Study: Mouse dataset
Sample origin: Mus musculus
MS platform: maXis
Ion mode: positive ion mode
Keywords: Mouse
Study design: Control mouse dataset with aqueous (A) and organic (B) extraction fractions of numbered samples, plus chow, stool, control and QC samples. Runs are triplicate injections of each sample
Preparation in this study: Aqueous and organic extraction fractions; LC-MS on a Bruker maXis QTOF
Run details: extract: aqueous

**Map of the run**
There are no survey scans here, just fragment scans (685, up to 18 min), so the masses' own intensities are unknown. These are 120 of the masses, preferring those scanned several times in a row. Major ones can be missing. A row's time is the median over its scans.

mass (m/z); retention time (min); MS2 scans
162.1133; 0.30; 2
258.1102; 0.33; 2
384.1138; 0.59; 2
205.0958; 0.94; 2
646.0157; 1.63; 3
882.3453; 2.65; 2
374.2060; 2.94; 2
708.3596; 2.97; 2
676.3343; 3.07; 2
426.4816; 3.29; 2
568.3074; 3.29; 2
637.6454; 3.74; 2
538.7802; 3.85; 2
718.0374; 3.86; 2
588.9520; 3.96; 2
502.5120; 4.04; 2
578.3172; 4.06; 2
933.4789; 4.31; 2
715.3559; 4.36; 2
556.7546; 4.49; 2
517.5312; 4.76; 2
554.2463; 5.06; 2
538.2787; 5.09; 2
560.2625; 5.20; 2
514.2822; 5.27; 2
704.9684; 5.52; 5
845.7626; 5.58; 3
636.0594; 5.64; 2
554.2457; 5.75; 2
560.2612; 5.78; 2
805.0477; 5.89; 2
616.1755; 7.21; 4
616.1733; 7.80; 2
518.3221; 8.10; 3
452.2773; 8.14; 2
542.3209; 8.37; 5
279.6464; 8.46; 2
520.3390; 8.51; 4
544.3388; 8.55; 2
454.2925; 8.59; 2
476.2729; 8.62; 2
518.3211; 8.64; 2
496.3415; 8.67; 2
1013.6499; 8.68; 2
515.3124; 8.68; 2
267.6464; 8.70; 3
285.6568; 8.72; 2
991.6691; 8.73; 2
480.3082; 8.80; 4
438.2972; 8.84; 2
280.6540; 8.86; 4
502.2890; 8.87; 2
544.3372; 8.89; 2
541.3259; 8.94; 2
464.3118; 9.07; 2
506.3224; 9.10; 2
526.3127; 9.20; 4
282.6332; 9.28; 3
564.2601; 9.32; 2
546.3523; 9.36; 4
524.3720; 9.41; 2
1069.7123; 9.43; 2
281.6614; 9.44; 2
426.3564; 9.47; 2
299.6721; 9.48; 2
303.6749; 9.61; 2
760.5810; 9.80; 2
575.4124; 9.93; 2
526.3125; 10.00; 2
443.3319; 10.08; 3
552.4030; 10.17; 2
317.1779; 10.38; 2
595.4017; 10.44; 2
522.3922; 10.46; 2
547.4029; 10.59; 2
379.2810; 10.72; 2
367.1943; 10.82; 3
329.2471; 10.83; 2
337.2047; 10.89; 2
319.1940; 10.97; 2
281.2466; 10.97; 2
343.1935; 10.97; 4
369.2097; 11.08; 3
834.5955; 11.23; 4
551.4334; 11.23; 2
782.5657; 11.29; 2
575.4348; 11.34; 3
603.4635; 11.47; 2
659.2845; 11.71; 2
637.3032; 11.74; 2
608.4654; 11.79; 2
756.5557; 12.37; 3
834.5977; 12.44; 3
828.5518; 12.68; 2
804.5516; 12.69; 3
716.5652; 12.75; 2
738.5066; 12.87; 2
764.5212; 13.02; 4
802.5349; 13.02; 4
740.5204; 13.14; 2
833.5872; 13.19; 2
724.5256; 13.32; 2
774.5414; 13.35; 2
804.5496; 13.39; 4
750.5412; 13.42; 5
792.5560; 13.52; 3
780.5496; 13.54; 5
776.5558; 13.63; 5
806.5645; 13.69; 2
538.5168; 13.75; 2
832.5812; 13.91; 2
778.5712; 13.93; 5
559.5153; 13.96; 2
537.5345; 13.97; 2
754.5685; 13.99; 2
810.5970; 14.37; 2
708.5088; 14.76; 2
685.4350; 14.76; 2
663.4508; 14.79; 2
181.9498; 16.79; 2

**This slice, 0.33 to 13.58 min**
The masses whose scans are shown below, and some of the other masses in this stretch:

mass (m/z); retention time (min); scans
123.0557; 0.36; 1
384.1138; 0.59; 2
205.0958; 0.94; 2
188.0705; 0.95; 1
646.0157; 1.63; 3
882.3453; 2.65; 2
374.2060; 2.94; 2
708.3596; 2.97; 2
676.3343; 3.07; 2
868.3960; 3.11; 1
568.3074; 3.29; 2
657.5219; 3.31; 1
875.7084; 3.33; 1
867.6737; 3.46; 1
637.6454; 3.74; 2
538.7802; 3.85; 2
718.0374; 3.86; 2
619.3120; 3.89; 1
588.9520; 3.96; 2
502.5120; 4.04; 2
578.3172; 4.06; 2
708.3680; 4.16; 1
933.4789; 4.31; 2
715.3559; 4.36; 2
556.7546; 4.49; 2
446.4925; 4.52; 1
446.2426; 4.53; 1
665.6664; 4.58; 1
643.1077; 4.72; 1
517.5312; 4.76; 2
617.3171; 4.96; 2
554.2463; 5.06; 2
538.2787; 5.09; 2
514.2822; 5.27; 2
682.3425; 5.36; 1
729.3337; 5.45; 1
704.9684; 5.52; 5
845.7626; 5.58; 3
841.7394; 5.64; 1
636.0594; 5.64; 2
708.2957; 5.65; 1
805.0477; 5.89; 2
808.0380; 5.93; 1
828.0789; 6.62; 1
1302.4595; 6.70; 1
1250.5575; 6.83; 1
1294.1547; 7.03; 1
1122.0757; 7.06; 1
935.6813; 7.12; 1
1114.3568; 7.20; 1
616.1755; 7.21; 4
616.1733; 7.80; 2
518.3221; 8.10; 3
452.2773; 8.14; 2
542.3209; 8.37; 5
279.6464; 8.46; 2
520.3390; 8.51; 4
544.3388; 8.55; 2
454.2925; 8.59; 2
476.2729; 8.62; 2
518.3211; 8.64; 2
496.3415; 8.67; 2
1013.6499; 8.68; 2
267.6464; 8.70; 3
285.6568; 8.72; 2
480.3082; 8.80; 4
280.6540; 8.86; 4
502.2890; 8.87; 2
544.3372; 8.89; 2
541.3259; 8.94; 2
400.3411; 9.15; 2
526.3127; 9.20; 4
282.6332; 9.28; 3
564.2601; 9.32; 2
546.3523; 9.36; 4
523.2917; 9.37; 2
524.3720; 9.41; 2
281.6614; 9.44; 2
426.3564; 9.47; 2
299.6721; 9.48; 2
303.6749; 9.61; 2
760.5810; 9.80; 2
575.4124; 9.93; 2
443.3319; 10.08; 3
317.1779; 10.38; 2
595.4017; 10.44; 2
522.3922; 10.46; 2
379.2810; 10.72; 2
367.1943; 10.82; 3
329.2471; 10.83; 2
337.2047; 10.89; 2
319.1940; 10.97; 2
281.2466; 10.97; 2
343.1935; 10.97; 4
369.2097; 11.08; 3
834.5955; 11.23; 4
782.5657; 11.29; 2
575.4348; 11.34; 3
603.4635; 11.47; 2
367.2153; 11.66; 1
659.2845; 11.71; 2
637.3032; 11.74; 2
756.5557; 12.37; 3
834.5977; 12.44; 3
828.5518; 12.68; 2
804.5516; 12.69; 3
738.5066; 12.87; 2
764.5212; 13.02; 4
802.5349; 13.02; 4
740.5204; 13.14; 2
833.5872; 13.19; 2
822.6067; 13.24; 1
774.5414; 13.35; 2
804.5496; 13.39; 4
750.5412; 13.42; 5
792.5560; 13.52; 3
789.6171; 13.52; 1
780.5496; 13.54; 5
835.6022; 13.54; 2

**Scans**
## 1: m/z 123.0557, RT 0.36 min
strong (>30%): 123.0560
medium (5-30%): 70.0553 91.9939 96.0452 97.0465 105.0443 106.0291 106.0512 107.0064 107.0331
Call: C6H7N2O+; most likely C6H6N2O as [M+H]+. No structure assigned.
Peak assignments:
  123.0560 C6H7N2O+ precursor
  106.0291 C6H4NO+ loss of NH3
  105.0443 C6H5N2+ loss of H2O
  96.0452 C5H6NO+ loss of HCN
Possible structures for C6H6N2O [M+H]+ (probability):
  Nicotinamide, NC(=O)c1cccnc1 (25%)
  Picolinamide, NC(=O)c1ccccn1 (9%)
  6-methanimidoyl-1H-pyridin-2-one, N=Cc1cccc(=O)[nH]1 (5%)
  5-methanimidoyl-1H-pyridin-2-one, N=Cc1ccc(=O)[nH]c1 (5%)
  something else (56%)

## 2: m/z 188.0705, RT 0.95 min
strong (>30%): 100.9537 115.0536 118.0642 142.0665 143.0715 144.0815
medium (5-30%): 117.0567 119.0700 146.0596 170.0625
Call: Composition C11H10NO2+; not identified further.
Peak assignments:
  146.0596 C9H8NO+ loss of C2H2O
  144.0815 C10H10N+ loss of CO2
  118.0642 C8H8N+ loss of C3H2O2
  115.0536 C9H7+ loss of C2H3NO2

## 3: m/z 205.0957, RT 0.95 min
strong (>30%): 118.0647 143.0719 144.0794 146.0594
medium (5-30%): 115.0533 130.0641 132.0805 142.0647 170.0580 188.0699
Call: Putatively Tryptophan (C11H12N2O2, [M+H]+): NC(Cc1c[nH]c2ccccc12)C(=O)O. Belongs to Organoheterocyclic compounds > Indoles and derivatives.
Peak assignments:
  188.0699 C11H10NO2+ loss of NH3
  170.0580 C11H8NO+ loss of H2O + NH3
  146.0594 C9H8NO+ loss of C2H5NO
  144.0794 C10H10N+ loss of CH3NO2
  142.0647 C10H8N+ loss of CH5NO2
  132.0805 C9H10N+ (*Cc1c[nH]c2ccccc12)
  130.0641 C9H8N+ indolylmethyl (quinolinium)
  118.0647 C8H8N+ (*c1c[nH]c2ccccc12)
  115.0533 C9H7+ loss of C2H6N2O2

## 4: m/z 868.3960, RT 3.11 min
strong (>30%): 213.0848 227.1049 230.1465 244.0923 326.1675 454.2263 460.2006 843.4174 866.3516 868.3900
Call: No annotation.

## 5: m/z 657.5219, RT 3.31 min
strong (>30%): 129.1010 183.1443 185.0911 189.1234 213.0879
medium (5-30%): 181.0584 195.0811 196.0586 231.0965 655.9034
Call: Tentative formulas, best first: C37H73N2O5S+, score 0.09.

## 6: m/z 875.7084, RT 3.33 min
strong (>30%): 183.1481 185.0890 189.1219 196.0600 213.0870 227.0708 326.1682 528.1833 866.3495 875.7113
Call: Unassigned.

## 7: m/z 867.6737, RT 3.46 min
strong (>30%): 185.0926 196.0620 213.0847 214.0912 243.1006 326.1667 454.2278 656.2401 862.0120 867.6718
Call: Not annotated.

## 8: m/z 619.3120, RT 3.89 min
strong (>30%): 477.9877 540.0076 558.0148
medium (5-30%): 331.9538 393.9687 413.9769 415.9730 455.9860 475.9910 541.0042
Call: Best ion formula, uncertain: C29H43N6O9+. Another ion of the same compound would help confirm this. Some main peaks are unassigned, so the spectrum may be mixed.

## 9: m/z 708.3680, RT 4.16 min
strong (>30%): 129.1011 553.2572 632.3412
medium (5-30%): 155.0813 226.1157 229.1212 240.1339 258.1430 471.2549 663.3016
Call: Level 4: C40H46FN7O4 | [M+H]+.
Peak assignments:
  663.3016 C38H40FN6O4+ loss of C2H7N
  129.1011 C6H13N2O+

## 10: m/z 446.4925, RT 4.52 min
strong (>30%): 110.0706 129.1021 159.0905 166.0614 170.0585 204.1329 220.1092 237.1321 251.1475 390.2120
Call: Unknown.

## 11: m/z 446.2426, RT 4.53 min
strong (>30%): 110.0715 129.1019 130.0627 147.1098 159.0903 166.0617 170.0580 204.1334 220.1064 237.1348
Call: Tentative formulas, best first: C27H32N3O3+, score 0.33.

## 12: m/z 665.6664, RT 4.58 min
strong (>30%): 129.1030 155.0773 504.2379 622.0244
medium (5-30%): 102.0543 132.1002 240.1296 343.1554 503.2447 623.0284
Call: Small ions: 129.1030 C6H13N2O+, 102.0543 C4H8NO2+.

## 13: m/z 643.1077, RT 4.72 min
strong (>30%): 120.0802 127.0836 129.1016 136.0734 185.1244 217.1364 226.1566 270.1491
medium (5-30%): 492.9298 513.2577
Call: Not annotated.

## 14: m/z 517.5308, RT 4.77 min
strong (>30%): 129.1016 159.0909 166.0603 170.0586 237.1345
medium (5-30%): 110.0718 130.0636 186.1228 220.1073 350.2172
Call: No annotation.

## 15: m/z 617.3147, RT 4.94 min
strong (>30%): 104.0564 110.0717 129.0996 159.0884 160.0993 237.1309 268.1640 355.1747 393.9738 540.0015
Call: Unassigned.

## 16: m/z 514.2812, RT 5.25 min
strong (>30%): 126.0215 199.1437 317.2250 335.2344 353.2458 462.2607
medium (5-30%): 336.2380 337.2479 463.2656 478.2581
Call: Composition C26H44NO7S+; not identified further. Likely class: Steroids and steroid derivatives.
Peak assignments:
  478.2581 C26H40NO5S+ loss of 2 H2O
  463.2656 C26H39O7+
  353.2458 C24H33O2+
  335.2344 C24H31O+
  317.2250 C24H29+
  126.0215 C2H8NO3S+

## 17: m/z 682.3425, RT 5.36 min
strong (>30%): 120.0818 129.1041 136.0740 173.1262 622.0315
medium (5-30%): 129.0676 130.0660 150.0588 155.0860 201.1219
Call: Small ions: 155.0860 C12H11+.

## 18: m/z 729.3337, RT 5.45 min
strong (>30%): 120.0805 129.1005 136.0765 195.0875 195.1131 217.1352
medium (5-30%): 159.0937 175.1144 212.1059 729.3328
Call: Small ions: 120.0805 C8H10N+.

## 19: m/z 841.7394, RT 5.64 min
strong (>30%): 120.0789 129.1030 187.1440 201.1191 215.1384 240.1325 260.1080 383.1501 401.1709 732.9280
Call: Small ions: 129.1030 C6H13N2O+.

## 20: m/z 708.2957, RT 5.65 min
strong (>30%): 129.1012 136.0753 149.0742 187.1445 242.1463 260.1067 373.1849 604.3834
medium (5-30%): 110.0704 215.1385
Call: Not annotated.

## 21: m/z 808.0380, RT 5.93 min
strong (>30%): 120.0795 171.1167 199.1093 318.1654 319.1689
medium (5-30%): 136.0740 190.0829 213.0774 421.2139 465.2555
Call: Small ions: 171.1167 C13H15+.

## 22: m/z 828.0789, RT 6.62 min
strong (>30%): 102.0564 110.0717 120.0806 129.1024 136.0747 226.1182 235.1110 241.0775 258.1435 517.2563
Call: Small ions: 120.0806 C8H10N+.

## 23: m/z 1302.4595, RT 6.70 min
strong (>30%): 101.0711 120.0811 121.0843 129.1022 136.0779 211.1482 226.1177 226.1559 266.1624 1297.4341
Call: Small ions: 120.0811 C8H10N+, 101.0711 C4H9N2O+.

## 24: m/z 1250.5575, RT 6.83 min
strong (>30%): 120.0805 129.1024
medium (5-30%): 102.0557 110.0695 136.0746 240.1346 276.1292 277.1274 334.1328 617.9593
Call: Small ions: 120.0805 C8H10N+, 102.0557 C4H8NO2+.

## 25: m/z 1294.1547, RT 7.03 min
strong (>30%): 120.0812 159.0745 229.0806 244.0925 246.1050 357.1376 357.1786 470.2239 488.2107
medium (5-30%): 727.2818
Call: Small ions: 120.0812 C8H10N+.

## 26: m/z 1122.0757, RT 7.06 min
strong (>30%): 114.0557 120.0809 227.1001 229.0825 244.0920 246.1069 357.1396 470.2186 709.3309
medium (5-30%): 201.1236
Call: Small ions: 120.0809 C8H10N+, 114.0557 C5H8NO2+.

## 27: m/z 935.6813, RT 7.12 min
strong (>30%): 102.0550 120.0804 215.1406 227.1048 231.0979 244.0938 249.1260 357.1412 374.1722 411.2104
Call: Small ions: 102.0550 C4H8NO2+.

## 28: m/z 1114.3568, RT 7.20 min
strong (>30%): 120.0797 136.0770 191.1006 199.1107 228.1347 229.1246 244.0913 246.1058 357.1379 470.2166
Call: Not annotated.

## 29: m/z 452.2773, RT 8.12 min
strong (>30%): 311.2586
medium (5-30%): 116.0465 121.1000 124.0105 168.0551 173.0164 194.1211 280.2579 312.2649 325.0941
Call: Level 3: LPE 16:1 | C21H42NO7P | [M+H]+.
Peak assignments:
  311.2586 C19H35O3+ loss of C2H8NO4P
  121.1000 C9H13+

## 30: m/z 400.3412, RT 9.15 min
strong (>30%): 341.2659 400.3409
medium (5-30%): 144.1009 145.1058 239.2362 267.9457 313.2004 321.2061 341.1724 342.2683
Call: Composition C23H46NO4+; not identified further.

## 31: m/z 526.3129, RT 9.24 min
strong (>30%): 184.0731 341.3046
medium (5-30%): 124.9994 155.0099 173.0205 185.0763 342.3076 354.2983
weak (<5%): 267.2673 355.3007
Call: A weak lead: LPS 18:0, C24H48NO9P, [M+H]+.
Peak assignments:
  354.2983 C21H40NO3+ loss of C3H9O6P
  341.3046 C21H41O3+ loss of C3H8NO6P
  184.0731 C5H15NO4P+
  173.0205 C3H10O6P+
  155.0099 C3H8O5P+
  124.9994 C2H6O4P+

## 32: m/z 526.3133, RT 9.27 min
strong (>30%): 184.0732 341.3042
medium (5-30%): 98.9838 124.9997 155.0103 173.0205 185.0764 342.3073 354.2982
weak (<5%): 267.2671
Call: A weak lead: LPS 18:0, C24H48NO9P, [M+H]+.
Peak assignments:
  354.2982 C21H40NO3+ loss of C3H9O6P
  341.3042 C21H41O3+ loss of C3H8NO6P
  184.0732 C5H15NO4P+
  173.0205 C3H10O6P+
  155.0103 C3H8O5P+
  124.9997 C2H6O4P+
  98.9838 H4O4P+

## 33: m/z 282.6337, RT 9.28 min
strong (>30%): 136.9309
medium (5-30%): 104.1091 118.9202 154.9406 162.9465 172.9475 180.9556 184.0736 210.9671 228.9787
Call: Reads as inorganic or metal-containing ion.

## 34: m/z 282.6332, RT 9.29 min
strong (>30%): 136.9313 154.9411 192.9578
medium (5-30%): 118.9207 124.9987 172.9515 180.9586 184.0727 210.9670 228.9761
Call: Reads as inorganic or metal-containing ion.

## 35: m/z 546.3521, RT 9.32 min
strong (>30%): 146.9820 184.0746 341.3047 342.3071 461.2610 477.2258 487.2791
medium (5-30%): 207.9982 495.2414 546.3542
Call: A weak lead: LPC 18:0, C26H54NO7P, [M+Na]+.
Peak assignments:
  546.3542 C26H54NNaO7P+ precursor
  487.2791 C23H45NaO7P+ loss of C3H9N
  461.2610 C21H43NaO7P+ loss of C5H11N
  341.3047 C21H41O3+
  146.9820 C2H5NaO4P+

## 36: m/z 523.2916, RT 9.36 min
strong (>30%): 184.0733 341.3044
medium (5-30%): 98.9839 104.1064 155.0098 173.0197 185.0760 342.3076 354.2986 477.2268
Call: Small ions: 104.1064 C5H14NO+. Tentative formulas, best first: C27H44N2O6P+, score 0.42.

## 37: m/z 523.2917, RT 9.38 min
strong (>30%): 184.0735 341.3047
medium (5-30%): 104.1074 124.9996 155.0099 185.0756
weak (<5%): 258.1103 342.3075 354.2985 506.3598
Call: Small ions: 104.1074 C5H14NO+. Tentative formulas, best first: C27H44N2O6P+, score 0.45.

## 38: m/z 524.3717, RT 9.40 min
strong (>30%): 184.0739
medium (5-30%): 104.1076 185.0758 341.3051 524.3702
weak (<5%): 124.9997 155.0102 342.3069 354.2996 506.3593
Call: Comes out with scan 35, and the two masses fit one molecule, C26H54NO7P, as [M+Na]+ there and [M+H]+ here. [M+H]+ of LPC 18:0, C26H54NO7P (rule-based lipid annotation). Branching and the place of the chain on the backbone are not determined.
Peak assignments:
  524.3702 C26H55NO7P+ precursor
  341.3051 C21H41O3+ loss of C5H14NO4P
  124.9997 C2H6O4P+
  104.1076 C5H14NO+

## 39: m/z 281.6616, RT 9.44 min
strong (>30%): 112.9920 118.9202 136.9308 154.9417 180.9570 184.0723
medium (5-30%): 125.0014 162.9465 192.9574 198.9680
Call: Reads as inorganic or metal-containing ion.

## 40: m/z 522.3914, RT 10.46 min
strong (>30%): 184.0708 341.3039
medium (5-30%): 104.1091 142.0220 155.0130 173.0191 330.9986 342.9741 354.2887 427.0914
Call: Best ion formula, uncertain: C27H57NO6P+. Some main peaks are unassigned, so the spectrum may be mixed.

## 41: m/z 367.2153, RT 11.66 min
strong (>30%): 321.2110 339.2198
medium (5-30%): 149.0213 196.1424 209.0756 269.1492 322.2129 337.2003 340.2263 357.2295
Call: Precursor loses CO to 339.2198, CH2O2 to 321.2110.

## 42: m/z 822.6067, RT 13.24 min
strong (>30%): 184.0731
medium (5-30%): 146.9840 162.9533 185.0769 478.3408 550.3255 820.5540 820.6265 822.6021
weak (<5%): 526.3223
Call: Best ion formula, uncertain: C47H85NO8P+. Likely class: Glycerophospholipids.
Peak assignments:
  822.6021 C47H85NO8P+ precursor
  550.3255 C30H49NO6P+
  184.0731 C5H15NO4P+
  146.9840 C4H4O4P+

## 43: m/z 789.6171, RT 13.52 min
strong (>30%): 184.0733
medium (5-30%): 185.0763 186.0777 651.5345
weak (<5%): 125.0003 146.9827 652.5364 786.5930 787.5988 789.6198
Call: Likely the lipid PC 36:1 (C44H86NO8P, [M+H]+). What was isolated is the M+1 isotope of that ion.

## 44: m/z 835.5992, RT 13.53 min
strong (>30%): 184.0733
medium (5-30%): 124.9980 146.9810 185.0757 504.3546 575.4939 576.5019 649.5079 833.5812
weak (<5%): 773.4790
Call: A weak lead: PC 40:6, C48H84NO8P, [M+H]+. What was isolated is the M+1 isotope of that ion.

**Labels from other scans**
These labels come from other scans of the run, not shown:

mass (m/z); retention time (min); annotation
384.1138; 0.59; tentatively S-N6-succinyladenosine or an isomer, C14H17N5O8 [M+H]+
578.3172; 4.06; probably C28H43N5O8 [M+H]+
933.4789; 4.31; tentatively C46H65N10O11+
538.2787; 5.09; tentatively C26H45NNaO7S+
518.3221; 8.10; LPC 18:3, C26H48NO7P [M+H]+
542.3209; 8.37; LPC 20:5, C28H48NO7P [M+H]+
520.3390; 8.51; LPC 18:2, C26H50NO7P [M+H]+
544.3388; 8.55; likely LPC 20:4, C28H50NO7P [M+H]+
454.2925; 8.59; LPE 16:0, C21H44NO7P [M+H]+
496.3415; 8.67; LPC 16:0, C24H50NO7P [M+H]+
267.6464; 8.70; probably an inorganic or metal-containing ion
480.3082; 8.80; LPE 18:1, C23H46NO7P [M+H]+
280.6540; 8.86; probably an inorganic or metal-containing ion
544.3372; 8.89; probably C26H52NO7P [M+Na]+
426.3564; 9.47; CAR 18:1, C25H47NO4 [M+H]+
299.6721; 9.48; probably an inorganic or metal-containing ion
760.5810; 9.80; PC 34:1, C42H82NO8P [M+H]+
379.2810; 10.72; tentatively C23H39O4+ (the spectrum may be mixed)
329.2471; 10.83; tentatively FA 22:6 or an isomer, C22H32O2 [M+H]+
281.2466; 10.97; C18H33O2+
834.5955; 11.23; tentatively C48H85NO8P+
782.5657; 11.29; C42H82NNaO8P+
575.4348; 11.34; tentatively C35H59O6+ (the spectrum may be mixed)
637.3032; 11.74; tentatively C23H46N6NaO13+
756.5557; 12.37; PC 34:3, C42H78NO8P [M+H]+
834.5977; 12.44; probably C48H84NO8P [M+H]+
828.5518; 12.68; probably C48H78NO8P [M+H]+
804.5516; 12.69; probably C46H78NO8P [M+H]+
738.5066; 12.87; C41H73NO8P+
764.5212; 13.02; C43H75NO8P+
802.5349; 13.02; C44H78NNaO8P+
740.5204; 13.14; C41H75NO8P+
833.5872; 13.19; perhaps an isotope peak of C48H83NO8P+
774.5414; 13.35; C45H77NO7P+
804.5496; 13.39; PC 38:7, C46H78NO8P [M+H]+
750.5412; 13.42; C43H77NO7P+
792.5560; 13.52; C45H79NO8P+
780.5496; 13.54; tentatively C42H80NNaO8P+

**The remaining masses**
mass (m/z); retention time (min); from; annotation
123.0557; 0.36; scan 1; probably C6H6N2O [M+H]+
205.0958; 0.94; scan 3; putatively Tryptophan, C11H12N2O2 [M+H]+
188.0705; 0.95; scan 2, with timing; probably [M+H-NH3]+ of the molecule that gives 205.0958 (putatively Tryptophan)
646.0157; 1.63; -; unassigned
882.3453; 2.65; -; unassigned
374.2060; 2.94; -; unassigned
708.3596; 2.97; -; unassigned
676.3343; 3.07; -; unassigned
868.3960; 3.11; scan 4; unassigned
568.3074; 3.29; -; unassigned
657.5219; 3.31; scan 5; unassigned
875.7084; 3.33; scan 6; unassigned
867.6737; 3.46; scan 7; unassigned
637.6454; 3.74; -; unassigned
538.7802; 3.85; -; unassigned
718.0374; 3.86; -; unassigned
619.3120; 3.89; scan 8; tentatively C29H43N6O9+ (the spectrum may be mixed)
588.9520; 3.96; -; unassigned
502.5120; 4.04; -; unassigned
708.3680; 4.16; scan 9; probably C40H46FN7O4 [M+H]+
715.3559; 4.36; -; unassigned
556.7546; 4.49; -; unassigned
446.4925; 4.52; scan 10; unassigned
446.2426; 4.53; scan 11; unassigned
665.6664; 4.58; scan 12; unassigned
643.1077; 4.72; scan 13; unassigned
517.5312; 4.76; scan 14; unassigned
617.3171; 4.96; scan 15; unassigned
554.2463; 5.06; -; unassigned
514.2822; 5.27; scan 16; C26H44NO7S+
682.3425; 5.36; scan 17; unassigned
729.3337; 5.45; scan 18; unassigned
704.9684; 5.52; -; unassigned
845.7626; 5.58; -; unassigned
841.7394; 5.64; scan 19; unassigned
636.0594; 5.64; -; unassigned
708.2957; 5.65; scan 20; unassigned
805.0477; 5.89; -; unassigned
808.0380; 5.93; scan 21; unassigned
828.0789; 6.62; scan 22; unassigned
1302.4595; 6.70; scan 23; unassigned
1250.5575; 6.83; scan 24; unassigned
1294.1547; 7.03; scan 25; unassigned
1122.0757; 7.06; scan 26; unassigned
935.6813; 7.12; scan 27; unassigned
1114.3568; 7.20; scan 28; unassigned
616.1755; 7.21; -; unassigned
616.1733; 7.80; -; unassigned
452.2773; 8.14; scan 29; LPE 16:1, C21H42NO7P [M+H]+
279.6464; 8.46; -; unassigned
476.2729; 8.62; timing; probably [M+Na]+ of the molecule that gives 454.2925 (LPE 16:0)
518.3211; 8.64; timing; probably [M+Na]+ of the molecule that gives 496.3415 (LPC 16:0)
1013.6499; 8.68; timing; probably [2M+Na]+ of the molecule that gives 496.3415 (LPC 16:0)
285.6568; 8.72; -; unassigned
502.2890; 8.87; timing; probably [M+Na]+ of the molecule that gives 480.3082 (LPE 18:1)
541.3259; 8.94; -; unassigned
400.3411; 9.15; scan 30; probably C23H46NO4+
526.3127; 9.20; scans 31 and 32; tentatively LPS 18:0, C24H48NO9P [M+H]+
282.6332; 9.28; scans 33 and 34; probably an inorganic or metal-containing ion
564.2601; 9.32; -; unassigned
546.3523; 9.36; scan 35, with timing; probably [M+Na]+ of the molecule that gives 524.3720 (LPC 18:0)
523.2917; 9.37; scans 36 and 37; unassigned
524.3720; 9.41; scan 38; LPC 18:0, C26H54NO7P [M+H]+
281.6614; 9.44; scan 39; probably an inorganic or metal-containing ion
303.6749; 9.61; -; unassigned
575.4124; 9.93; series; probably a PEG-type polymer or detergent, one of a series with steps of C2H4O
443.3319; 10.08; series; probably a PEG-type polymer or detergent, one of a series with steps of C2H4O
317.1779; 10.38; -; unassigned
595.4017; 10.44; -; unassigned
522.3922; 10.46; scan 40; tentatively C27H57NO6P+ (the spectrum may be mixed)
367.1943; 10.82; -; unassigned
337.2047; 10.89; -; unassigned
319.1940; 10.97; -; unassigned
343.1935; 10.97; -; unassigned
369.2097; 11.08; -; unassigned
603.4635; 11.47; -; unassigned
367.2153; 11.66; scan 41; unassigned
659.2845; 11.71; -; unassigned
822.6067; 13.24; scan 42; tentatively C47H85NO8P+
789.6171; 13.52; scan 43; perhaps an isotope peak of C44H87NO8P+
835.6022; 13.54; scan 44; perhaps an isotope peak of C48H85NO8P+

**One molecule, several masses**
- At 0.94 min, 2 masses probably come from one molecule, putatively Tryptophan (C11H12N2O2): 205.0958 [M+H]+ and 188.0705 [M+H-NH3]+.
- At 8.59 min, 2 masses probably come from one molecule, LPE 16:0 (C21H44NO7P): 454.2925 [M+H]+ and 476.2729 [M+Na]+.
- At 8.67 min, 3 masses probably come from one molecule, LPC 16:0 (C24H50NO7P): 496.3415 [M+H]+, 518.3211 [M+Na]+ and 1013.6499 [2M+Na]+.
- At 8.80 min, 2 masses probably come from one molecule, LPE 18:1 (C23H46NO7P): 480.3082 [M+H]+ and 502.2890 [M+Na]+.
- At 9.41 min, 2 masses probably come from one molecule, LPC 18:0 (C26H54NO7P): 524.3720 [M+H]+ and 546.3523 [M+Na]+.